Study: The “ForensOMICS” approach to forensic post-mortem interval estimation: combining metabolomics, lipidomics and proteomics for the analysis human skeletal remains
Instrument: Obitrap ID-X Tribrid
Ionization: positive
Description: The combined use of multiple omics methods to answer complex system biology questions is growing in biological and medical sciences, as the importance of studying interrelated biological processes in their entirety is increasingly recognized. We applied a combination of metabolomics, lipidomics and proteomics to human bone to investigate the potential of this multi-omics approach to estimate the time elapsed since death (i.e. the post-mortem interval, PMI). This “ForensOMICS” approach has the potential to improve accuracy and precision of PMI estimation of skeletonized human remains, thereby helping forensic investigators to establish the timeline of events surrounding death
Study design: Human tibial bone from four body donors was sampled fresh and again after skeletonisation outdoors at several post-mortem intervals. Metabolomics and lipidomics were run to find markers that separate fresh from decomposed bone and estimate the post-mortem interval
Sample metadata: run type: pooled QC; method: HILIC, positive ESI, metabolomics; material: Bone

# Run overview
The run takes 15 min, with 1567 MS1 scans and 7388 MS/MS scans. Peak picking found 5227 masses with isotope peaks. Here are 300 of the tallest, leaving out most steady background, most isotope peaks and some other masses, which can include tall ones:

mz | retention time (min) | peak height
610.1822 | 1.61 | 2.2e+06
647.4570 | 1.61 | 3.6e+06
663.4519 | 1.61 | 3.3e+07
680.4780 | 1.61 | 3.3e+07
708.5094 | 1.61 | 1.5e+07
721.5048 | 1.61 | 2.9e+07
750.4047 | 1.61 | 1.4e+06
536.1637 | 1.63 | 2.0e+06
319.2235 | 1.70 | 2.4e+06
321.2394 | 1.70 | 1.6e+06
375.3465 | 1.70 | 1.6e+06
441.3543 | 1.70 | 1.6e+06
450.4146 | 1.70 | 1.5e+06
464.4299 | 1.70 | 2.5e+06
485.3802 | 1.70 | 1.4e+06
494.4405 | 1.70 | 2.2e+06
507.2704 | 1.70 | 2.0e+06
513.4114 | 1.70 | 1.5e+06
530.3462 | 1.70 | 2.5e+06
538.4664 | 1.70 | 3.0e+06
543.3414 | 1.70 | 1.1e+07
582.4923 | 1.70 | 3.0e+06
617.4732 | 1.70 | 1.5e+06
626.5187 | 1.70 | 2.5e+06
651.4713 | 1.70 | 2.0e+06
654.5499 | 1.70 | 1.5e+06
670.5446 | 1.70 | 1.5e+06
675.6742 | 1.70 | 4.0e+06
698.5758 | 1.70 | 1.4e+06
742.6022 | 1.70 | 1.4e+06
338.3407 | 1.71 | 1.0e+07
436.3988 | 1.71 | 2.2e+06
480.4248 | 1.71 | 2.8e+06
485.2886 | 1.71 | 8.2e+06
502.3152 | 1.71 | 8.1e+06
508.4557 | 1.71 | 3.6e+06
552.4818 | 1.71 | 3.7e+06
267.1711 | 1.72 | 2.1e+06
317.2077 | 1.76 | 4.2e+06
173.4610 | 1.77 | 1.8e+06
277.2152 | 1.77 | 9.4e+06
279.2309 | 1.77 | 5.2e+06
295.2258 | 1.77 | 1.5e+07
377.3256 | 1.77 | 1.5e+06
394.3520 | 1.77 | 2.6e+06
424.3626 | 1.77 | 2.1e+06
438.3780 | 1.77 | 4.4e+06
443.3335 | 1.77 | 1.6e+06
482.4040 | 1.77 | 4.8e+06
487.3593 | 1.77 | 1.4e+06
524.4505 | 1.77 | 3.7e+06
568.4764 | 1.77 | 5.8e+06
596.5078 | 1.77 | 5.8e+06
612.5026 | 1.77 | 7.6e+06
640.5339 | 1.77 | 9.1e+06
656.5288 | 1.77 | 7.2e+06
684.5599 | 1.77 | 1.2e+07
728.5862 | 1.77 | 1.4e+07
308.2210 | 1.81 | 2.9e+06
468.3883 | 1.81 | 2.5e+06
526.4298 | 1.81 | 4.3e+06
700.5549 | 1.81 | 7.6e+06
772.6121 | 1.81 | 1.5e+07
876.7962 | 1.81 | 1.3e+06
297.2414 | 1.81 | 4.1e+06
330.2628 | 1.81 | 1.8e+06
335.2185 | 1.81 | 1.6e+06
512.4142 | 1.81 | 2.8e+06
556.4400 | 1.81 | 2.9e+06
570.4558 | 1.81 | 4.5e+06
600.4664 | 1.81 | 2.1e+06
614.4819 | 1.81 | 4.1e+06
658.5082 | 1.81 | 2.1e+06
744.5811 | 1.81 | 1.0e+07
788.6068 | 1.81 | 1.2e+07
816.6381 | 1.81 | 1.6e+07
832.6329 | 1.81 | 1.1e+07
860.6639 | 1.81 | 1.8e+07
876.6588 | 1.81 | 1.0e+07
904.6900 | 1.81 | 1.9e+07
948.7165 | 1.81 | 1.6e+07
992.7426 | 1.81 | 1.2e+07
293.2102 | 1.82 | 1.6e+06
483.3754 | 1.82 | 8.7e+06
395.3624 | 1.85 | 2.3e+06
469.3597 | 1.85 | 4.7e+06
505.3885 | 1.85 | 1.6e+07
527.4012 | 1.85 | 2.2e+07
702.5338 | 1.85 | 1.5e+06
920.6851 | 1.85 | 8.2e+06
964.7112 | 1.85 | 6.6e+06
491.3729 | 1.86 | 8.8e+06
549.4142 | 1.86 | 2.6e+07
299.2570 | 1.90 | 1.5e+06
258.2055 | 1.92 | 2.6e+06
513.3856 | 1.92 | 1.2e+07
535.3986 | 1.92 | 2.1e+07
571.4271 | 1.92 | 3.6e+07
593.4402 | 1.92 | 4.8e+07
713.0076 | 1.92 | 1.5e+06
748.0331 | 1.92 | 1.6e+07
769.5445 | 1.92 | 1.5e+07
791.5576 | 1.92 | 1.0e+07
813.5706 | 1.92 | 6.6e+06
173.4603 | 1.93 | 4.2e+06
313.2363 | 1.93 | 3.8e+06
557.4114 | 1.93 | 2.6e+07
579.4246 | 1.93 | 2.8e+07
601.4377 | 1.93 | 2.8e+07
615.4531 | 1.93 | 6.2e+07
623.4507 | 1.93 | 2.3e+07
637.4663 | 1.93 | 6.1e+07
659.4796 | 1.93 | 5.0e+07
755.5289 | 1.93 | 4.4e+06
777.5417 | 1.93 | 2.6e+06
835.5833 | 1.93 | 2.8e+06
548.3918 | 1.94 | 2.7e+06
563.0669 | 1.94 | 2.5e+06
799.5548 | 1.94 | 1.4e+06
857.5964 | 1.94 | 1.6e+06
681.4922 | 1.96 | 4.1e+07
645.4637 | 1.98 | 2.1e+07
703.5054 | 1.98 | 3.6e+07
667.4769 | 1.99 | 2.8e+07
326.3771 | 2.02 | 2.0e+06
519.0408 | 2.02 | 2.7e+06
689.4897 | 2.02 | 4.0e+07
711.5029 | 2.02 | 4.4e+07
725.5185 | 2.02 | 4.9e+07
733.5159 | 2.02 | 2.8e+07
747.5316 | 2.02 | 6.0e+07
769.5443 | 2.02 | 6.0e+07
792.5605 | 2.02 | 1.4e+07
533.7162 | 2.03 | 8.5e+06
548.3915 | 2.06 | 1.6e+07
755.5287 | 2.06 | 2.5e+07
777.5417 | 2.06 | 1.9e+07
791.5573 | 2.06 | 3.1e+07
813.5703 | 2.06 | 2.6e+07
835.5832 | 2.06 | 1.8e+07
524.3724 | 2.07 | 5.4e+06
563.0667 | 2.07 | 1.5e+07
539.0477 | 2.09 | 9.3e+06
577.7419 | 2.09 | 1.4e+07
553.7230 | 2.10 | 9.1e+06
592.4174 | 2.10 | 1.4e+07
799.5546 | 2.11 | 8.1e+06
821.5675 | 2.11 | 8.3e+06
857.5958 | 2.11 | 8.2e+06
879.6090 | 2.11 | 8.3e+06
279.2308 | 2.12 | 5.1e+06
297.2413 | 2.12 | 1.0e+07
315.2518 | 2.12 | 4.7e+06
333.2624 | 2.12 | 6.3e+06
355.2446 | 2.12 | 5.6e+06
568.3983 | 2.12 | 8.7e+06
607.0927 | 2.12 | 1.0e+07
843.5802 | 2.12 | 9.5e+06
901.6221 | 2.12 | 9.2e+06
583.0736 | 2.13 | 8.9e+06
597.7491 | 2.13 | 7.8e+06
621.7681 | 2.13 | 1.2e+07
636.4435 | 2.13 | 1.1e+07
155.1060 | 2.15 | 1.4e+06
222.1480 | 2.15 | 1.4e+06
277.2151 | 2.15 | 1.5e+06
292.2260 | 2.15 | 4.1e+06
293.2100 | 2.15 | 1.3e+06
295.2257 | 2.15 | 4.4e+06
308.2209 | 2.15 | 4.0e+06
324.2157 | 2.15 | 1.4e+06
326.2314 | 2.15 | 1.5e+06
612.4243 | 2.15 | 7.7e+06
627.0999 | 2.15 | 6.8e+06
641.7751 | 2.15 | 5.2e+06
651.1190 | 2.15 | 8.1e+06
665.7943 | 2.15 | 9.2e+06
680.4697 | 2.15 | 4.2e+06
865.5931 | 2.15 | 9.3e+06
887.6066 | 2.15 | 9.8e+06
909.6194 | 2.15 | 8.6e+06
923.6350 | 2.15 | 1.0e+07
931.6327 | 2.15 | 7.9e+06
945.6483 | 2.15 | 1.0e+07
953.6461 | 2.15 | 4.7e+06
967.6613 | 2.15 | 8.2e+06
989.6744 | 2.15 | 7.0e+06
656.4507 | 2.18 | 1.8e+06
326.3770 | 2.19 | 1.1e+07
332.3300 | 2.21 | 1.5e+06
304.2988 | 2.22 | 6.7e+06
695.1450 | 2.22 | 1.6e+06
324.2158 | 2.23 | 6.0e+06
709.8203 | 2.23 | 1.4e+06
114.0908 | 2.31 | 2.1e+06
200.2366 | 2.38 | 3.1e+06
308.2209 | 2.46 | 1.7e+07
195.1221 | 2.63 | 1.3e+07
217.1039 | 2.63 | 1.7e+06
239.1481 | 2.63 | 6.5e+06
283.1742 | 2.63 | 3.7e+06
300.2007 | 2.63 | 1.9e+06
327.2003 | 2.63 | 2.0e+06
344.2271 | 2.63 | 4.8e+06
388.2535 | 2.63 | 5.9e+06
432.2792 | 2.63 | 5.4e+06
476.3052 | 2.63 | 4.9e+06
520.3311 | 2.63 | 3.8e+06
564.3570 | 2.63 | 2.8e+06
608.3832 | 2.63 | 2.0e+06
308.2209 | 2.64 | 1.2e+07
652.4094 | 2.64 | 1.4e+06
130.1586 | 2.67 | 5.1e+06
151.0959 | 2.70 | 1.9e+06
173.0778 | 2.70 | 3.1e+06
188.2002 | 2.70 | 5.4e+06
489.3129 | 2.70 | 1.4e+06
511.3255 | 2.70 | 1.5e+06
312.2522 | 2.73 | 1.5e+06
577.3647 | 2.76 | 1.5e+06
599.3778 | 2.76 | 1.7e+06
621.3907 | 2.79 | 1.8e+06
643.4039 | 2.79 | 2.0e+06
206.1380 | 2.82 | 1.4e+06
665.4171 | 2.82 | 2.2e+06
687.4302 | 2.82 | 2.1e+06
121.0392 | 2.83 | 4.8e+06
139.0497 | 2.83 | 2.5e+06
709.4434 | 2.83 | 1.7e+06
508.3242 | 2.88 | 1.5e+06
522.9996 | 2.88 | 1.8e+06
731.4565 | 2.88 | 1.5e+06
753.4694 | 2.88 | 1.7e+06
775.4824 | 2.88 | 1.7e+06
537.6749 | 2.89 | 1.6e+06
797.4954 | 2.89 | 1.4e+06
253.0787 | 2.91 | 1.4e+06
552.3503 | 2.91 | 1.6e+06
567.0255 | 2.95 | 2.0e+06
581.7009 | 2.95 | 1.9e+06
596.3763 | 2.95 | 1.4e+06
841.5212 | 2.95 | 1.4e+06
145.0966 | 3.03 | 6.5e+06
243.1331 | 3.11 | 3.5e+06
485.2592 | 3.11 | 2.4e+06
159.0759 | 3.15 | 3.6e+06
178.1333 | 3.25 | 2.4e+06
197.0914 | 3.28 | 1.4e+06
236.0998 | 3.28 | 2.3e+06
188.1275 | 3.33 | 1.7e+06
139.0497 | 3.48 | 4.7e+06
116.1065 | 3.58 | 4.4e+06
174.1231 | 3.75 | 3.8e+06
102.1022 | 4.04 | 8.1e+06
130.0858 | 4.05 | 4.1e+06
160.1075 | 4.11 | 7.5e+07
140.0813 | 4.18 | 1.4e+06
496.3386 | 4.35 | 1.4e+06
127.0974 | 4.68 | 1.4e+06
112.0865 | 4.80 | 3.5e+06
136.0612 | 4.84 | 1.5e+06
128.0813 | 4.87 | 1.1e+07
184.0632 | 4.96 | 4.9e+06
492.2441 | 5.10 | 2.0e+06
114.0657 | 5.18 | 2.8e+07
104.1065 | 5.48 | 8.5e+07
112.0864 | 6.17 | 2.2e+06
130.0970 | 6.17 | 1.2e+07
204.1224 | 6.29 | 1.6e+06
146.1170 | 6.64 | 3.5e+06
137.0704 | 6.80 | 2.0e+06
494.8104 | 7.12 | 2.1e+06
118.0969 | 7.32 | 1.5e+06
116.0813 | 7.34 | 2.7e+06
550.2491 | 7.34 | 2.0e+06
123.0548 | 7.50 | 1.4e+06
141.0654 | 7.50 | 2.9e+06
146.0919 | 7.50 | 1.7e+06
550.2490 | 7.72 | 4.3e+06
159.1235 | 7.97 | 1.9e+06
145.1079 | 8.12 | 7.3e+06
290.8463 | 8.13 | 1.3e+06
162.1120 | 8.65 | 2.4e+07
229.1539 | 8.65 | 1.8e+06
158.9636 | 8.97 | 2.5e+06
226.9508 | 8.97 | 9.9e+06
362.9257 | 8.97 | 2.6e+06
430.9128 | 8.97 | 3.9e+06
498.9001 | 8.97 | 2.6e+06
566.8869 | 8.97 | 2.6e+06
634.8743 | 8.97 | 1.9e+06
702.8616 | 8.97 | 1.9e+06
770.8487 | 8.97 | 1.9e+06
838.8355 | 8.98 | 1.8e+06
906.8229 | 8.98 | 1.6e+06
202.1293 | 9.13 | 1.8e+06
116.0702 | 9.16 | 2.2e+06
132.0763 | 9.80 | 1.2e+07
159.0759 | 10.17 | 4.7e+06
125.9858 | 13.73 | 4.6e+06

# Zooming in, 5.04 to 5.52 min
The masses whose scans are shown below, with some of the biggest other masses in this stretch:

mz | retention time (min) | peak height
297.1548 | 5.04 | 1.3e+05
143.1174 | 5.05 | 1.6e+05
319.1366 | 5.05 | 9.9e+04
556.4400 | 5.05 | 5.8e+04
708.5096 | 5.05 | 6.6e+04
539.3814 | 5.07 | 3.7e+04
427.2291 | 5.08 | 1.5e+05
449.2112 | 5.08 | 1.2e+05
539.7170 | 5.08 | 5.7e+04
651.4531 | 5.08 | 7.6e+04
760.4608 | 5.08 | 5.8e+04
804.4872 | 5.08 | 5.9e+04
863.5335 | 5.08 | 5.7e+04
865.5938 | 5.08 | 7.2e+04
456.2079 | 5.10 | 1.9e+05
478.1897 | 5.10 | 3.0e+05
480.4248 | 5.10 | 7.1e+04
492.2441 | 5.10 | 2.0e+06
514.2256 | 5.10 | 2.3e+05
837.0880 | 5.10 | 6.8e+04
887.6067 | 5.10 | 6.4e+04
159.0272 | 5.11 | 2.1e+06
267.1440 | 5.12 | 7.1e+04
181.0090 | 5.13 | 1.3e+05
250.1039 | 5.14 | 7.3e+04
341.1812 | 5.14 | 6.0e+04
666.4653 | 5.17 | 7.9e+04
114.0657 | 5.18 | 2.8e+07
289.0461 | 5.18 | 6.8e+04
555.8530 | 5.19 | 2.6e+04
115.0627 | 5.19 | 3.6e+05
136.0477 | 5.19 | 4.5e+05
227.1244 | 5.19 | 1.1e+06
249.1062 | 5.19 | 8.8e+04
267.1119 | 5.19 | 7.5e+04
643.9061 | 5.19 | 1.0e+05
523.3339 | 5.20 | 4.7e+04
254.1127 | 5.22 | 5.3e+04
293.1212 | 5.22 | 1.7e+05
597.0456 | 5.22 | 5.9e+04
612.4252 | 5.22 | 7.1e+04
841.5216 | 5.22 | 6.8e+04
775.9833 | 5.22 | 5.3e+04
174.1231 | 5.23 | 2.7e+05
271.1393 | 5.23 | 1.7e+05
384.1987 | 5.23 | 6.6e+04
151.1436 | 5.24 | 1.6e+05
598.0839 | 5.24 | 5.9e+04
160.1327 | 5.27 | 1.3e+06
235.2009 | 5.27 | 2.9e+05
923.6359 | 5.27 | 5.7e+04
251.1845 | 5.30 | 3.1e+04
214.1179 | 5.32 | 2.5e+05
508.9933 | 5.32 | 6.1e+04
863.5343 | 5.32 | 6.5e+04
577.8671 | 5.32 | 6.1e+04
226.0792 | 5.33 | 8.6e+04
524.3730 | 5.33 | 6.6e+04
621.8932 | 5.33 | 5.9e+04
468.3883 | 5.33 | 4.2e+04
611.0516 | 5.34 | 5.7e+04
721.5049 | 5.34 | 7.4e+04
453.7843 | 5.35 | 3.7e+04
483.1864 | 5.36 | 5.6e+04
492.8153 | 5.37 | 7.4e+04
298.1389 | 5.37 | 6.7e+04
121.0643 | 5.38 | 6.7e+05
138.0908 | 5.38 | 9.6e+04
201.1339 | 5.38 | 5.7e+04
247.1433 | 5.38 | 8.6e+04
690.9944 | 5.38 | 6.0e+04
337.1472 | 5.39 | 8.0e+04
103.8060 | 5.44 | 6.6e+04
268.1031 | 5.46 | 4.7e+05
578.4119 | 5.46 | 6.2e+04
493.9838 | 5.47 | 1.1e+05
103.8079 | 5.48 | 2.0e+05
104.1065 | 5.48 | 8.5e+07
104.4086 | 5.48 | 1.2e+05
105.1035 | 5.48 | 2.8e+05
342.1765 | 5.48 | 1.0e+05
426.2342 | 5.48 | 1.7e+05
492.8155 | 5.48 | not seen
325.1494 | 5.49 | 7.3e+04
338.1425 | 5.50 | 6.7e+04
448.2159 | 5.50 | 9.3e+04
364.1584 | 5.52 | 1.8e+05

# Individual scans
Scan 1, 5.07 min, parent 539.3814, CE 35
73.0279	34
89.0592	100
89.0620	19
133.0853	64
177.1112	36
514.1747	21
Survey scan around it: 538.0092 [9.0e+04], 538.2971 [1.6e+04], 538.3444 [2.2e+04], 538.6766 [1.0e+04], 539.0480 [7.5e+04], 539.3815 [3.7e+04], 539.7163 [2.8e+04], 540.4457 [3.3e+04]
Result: Not annotated. The spectrum may be mixed.

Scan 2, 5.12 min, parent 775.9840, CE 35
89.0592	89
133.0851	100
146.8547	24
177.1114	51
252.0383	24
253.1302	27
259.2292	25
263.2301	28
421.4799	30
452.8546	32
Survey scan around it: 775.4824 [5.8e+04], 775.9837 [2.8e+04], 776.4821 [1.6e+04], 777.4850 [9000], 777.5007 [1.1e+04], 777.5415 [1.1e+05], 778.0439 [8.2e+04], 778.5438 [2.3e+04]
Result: No annotation. The spectrum may be mixed.

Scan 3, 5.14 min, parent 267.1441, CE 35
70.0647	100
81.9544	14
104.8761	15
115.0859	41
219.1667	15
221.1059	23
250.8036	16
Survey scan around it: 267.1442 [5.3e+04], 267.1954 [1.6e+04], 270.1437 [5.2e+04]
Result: Best ion formula, uncertain: C12H19N4O3+. This scan alone may not settle the call. Confidence 0.72.
Fragment ions:
115.0859 = C5H11N2O+ loss of C7H8N2O2
70.0647 = C4H8N+ loss of C8H11N3O3

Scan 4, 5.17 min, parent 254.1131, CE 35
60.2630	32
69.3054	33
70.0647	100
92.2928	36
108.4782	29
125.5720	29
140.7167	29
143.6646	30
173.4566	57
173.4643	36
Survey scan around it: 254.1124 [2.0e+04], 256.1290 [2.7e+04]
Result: Best ion formula, uncertain: C11H16N3O4+. This scan alone may not settle the call. Much of the strong signal is not assigned to this ion.

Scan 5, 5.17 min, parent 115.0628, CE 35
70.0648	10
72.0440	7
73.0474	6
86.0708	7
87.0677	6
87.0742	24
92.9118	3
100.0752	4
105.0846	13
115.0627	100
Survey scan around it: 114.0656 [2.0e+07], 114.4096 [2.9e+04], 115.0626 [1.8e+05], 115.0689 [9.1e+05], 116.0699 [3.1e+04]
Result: Not annotated. The spectrum may be mixed.

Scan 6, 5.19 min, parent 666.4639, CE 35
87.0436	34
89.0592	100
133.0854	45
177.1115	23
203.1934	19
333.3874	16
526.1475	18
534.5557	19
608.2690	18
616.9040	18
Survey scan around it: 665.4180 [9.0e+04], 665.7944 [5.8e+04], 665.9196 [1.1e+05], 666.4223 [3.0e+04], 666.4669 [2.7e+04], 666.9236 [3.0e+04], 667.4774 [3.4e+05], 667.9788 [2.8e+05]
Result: No confident match or formula. The spectrum may be mixed.

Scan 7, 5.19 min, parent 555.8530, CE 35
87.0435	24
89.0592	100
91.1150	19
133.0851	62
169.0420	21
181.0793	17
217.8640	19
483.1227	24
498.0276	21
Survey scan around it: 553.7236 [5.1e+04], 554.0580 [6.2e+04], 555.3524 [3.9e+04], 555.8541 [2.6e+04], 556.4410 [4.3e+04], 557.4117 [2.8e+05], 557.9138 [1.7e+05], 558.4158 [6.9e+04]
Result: Not annotated. The spectrum may be mixed.

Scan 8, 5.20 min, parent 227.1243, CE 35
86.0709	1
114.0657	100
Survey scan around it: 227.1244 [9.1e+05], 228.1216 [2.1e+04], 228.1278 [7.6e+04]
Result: The ion is C8H15N6O2+. Confidence 0.99.
Fragment ions:
114.0657 = C4H8N3O+ loss of C4H7N3O

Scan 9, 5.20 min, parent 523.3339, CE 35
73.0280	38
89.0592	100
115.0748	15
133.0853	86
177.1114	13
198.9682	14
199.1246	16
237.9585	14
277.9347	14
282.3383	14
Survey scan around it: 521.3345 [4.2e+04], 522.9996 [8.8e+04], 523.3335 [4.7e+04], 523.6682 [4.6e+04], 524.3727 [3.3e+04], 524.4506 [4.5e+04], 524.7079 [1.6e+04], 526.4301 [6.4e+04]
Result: No confident match or formula. The spectrum may be mixed.

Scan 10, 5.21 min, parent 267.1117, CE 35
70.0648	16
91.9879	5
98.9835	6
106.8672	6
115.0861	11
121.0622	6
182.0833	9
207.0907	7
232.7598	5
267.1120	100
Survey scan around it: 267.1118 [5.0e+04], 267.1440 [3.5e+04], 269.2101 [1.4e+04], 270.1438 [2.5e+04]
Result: Best ion formula, uncertain: C16H15N2O2+.

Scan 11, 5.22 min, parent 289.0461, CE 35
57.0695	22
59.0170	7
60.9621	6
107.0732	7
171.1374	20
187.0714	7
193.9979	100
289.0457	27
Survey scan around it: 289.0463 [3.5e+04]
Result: No annotation.

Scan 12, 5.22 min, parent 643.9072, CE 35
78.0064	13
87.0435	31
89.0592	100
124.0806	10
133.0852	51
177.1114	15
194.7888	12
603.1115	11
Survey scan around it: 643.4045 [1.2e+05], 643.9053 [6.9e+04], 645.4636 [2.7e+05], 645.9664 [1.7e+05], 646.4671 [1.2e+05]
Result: Unassigned. The spectrum may be mixed.

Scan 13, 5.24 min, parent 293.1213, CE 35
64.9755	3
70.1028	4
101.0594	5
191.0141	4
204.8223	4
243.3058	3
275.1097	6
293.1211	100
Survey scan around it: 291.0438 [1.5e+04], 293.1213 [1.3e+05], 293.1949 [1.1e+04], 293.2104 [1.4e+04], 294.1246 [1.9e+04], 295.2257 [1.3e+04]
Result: Best ion formula, uncertain: C11H18N4NaO4+. This scan alone may not settle the call.

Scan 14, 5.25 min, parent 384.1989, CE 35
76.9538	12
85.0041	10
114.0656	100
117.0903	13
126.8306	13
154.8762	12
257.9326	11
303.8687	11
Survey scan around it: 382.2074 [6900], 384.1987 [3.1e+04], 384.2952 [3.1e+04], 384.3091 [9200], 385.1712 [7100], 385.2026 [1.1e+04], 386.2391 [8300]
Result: No annotation. The spectrum may be mixed.

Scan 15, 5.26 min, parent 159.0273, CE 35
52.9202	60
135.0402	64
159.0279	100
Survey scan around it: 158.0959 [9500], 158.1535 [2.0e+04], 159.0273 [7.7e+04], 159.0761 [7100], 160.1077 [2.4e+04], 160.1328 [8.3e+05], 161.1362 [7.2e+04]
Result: Best ion formula, uncertain: C5H4N4NaO+. Another ion of the same compound would help confirm this.

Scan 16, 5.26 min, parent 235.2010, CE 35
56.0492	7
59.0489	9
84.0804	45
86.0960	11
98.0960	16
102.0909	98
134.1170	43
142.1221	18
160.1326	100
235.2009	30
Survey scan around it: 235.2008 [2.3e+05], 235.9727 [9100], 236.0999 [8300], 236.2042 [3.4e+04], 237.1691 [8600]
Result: [M+H]+ of C11H26N2O3; best candidate, uncertain: 1-[2-[bis(2-hydroxypropyl)amino]ethylamino]propan-2-ol, CC(O)CNCCN(CC(C)O)CC(C)O. Confidence 0.60.
Chance of each structure for C11H26N2O3 [M+H]+:
1-[2-[bis(2-hydroxypropyl)amino]ethylamino]propan-2-ol, CC(O)CNCCN(CC(C)O)CC(C)O, p=0.60
something else, p=0.40
Fragment ions:
235.2009 = C11H27N2O3+ (precursor)
160.1326 = C8H18NO2+ loss of C3H9NO
142.1221 = C8H16NO+
134.1170 = C6H16NO2+ loss of C5H11NO
102.0909 = C5H12NO+ loss of C6H15NO2
98.0960 = C6H12N+
86.0960 = C5H12N+ loss of C6H15NO3
84.0804 = C5H10N+
59.0489 = C3H7O+ loss of C8H20N2O2
56.0492 = C3H6N+

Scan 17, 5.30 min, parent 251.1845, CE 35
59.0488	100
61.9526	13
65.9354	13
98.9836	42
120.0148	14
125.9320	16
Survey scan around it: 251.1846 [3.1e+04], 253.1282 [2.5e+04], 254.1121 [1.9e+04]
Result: Best ion formula, uncertain: C12H27O5+. Confidence 0.65.
Chance of each structure for C12H26O5 [M+H]+:
Tetrapropylene glycol, CC(O)COC(C)COC(C)COC(C)CO, p=0.42
something else, p=0.58
Fragment ions:
59.0488 = C3H7O+ loss of C9H20O4

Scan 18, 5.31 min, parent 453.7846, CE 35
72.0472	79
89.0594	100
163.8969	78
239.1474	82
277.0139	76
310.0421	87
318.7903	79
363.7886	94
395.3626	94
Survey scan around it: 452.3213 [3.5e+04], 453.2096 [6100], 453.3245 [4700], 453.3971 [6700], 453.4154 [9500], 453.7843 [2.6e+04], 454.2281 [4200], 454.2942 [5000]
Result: Reads as inorganic or metal-containing ion. This scan alone may not settle the call. Confidence 0.78. The spectrum may be mixed.

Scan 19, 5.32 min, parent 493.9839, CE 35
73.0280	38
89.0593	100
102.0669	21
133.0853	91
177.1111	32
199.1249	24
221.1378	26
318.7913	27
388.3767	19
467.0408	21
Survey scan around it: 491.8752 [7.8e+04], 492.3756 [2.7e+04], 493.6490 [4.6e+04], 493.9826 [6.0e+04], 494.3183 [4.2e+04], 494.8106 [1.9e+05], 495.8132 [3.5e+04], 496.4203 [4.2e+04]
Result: No annotation. The spectrum may be mixed.

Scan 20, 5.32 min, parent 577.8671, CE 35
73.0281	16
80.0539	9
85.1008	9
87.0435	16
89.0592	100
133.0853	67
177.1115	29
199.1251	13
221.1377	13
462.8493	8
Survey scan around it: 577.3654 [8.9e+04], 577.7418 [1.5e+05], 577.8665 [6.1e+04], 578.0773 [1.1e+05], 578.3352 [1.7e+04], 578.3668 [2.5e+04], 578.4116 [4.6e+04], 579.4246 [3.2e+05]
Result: Unassigned. The spectrum may be mixed.

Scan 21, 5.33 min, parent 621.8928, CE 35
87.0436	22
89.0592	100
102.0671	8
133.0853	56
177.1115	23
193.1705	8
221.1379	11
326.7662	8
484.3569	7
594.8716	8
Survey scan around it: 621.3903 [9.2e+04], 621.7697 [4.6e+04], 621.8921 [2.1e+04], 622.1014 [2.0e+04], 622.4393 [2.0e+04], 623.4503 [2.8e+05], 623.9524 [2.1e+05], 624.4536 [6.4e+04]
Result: No confident match or formula. The spectrum may be mixed.

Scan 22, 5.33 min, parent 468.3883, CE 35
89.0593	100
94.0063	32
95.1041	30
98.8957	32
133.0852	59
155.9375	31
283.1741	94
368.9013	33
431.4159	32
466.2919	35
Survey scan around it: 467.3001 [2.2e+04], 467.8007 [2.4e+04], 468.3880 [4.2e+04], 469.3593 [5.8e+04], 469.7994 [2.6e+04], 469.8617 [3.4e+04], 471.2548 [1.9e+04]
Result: Best ion formula, uncertain: C24H54NO7+. Confidence 0.63.
Chance of each structure for C24H50O7 [M+NH4]+:
Hexaethylene glycol monododecyl ether, CCCCCCCCCCCCOCCOCCOCCOCCOCCOCCO, p=0.42
something else, p=0.58
Fragment ions:
283.1741 = C12H27O7+ loss of C12H27N

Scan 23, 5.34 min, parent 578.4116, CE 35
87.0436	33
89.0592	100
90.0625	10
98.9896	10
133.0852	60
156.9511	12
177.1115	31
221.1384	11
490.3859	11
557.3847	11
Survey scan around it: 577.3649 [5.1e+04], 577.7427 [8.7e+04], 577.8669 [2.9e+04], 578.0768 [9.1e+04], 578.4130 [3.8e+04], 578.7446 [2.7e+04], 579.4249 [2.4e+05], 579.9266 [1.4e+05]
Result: Unknown. The spectrum may be mixed.

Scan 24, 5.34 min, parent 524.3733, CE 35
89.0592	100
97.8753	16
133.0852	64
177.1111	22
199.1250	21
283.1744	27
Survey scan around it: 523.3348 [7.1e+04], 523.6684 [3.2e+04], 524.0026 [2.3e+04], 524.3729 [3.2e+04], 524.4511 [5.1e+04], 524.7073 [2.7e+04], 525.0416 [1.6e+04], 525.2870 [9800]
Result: Unknown. The spectrum may be mixed.

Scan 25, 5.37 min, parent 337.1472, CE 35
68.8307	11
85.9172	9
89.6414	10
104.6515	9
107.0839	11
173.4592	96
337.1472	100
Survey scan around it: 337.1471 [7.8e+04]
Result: The ion is C13H22N4NaO5+. Another ion of the same compound would help confirm this. Much of the strong signal is not assigned to this ion.

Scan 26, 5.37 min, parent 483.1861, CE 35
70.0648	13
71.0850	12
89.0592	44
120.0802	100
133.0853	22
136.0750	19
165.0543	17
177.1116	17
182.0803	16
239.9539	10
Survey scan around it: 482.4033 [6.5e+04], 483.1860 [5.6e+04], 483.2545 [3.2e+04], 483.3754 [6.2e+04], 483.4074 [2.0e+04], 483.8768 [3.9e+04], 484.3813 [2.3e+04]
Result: Tentative formulas, best first: C24H27N4O7+ 0.11. The spectrum may be mixed.

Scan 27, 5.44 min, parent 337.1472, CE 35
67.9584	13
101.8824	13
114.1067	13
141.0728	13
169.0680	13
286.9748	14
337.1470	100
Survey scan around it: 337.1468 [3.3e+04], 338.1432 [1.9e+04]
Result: The ion is C13H22N4NaO5+. Another ion of the same compound would help confirm this.

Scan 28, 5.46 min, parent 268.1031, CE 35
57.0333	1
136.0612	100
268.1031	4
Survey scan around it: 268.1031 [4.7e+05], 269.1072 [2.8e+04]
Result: The ion is C10H14N5O4+. This scan alone may not settle the call. Confidence 0.97.
Chance of each structure for C10H13N5O4 [M+H]+:
2-(hydroxymethyl)-5-(2-imino-1H-purin-9-yl)oxolane-3,4-diol, N=c1nc2c(c[nH]1)ncn2C1OC(CO)C(O)C1O, p=0.14
Adenosine, Nc1ncnc2c1ncn2C1OC(CO)C(O)C1O, p=0.07
Nc1nncc2c1ncn2C1OC(CO)C(O)C1O, p=0.04
2-(6-aminopurin-9-yl)-5-methoxyoxolane-3,4-diol, COC1OC(n2cnc3c(N)ncnc32)C(O)C1O, p=0.03
something else, p=0.72
Fragment ions:
268.1031 = C10H14N5O4+ (precursor)
136.0612 = C5H6N5+ loss of C5H8O4

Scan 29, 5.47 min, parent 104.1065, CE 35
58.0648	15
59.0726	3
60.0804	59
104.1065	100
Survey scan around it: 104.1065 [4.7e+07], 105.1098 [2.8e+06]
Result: [M]+ of C5H14NO; a weak lead is Choline, C[N+](C)(C)CCO or something close to it. Confidence 0.62.
Chance of each structure for C5H14NO [M]+:
Choline, C[N+](C)(C)CCO, p=0.47
something else, p=0.53
Fragment ions:
104.1065 = C5H14NO+ (precursor)
60.0804 = C3H10N+ loss of C2H4O
58.0648 = C3H8N+ loss of C2H6O

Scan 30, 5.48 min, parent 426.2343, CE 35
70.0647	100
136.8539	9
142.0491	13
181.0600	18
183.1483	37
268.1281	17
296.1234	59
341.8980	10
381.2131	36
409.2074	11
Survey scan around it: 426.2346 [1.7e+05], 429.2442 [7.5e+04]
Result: Losses from the precursor: NH3 to 409.2074, CH3NO to 381.2131.

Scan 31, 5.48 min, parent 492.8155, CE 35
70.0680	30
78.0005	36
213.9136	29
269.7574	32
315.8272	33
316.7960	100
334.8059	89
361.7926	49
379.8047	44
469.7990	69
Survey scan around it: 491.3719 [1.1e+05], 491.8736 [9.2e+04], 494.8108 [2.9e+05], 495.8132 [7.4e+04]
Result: Reads as inorganic or metal-containing ion. Confidence 0.65.

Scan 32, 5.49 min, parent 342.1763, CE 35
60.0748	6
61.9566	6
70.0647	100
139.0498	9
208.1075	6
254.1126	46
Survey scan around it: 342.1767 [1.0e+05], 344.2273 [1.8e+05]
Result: No annotation.

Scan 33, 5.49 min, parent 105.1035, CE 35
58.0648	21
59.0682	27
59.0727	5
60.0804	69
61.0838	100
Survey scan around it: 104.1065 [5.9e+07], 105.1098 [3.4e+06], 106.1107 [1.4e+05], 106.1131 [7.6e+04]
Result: No confident match or formula. The spectrum may be mixed.

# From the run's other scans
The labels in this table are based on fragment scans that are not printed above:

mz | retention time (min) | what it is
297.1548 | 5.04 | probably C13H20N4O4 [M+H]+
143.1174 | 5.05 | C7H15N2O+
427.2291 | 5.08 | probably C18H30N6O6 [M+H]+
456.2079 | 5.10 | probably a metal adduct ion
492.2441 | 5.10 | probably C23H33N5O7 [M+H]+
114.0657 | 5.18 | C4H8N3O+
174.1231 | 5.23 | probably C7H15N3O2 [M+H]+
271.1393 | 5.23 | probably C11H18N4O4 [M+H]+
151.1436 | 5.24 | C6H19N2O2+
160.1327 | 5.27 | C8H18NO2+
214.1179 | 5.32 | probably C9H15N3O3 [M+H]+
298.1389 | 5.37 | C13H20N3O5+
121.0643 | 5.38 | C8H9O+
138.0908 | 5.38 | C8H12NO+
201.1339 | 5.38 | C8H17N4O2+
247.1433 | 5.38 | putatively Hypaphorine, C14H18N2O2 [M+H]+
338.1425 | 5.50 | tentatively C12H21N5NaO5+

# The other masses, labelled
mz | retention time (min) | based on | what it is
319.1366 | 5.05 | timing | probably [M+Na]+ of the molecule that gives 297.1548 (C13H20N4O4)
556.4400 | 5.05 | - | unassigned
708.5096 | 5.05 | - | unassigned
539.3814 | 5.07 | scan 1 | unassigned
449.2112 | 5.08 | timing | probably [M+Na]+ of the molecule that gives 427.2291 (C18H30N6O6)
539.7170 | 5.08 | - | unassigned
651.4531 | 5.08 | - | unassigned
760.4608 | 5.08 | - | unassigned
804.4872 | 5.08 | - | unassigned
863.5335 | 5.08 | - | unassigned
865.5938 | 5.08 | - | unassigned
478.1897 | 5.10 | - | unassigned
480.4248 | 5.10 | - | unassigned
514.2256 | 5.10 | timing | probably [M+Na]+ of the molecule that gives 492.2441 (C23H33N5O7)
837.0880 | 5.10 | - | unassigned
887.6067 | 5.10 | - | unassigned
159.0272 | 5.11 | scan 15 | tentatively C5H4N4NaO+
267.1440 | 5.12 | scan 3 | tentatively C12H19N4O3+
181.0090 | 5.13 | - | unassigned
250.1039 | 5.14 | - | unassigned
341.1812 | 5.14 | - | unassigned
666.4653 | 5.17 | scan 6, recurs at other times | unassigned (perhaps background, or a peak's tail)
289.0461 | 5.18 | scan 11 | unassigned
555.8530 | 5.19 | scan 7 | unassigned
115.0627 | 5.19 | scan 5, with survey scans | probably an isotope peak of 114.0657
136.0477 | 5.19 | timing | probably [M+Na]+ of the molecule that gives 114.0657 (C4H7N3O)
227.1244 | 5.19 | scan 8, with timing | probably [2M+H]+ of the molecule that gives 114.0657 (C4H7N3O)
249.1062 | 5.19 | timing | probably [2M+Na]+ of the molecule that gives 114.0657 (C4H7N3O)
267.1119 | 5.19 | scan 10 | tentatively C16H15N2O2+
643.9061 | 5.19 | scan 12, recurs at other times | unassigned (perhaps background, or a peak's tail)
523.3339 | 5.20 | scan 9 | unassigned
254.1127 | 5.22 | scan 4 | tentatively C11H16N3O4+ (the spectrum may be mixed)
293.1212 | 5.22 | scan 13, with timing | probably [M+Na]+ of the molecule that gives 271.1393 (C11H18N4O4)
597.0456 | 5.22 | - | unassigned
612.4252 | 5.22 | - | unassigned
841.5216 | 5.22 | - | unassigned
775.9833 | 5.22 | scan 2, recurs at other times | unassigned (perhaps background, or a peak's tail)
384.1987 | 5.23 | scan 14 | unassigned
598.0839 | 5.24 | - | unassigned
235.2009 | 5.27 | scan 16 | tentatively 1-[2-[bis(2-hydroxypropyl)amino]ethylamino]propan-2-ol, C11H26N2O3 [M+H]+, usually a lab contaminant
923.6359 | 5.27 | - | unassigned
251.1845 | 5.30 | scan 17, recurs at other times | tentatively C12H27O5+ (perhaps background, or a peak's tail)
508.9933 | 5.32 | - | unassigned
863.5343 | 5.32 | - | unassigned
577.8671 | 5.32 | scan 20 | unassigned
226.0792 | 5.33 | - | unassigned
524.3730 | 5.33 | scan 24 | unassigned
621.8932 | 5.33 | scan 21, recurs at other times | unassigned (perhaps background, or a peak's tail)
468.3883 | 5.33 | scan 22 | tentatively C24H54NO7+
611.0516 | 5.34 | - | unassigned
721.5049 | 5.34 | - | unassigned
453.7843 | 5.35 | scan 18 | probably an inorganic or metal-containing ion
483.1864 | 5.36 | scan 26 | unassigned
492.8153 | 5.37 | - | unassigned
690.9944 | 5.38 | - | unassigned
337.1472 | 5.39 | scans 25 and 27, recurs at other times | probably C13H22N4NaO5+ (the spectrum may be mixed) (perhaps background, or a peak's tail)
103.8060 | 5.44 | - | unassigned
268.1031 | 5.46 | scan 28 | probably C10H14N5O4+
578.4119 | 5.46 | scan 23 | unassigned
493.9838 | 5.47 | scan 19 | unassigned
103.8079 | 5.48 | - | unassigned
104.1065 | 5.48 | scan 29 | tentatively Choline or an isomer, C5H14NO [M]+
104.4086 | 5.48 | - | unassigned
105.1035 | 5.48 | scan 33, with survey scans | probably an isotope peak of 104.1065
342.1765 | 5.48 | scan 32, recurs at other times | unassigned (perhaps background, or a peak's tail)
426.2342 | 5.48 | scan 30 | unassigned
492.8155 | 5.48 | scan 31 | probably an inorganic or metal-containing ion (not in the survey scan, so doubtful)
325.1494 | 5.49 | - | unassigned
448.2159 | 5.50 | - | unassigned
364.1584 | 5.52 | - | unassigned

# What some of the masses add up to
- At 5.04 min, 2 masses probably come from one molecule, C13H20N4O4: 297.1548 [M+H]+ and 319.1366 [M+Na]+.
- At 5.08 min, 2 masses probably come from one molecule, C18H30N6O6: 427.2291 [M+H]+ and 449.2112 [M+Na]+.
- At 5.10 min, 2 masses probably come from one molecule, C23H33N5O7: 492.2441 [M+H]+ and 514.2256 [M+Na]+.
- At 5.18 min, 4 masses probably come from one molecule, C4H7N3O: 114.0657 [M+H]+, 136.0477 [M+Na]+, 227.1244 [2M+H]+ and 249.1062 [2M+Na]+.
- At 5.23 min, 2 masses probably come from one molecule, C11H18N4O4: 271.1393 [M+H]+ and 293.1212 [M+Na]+.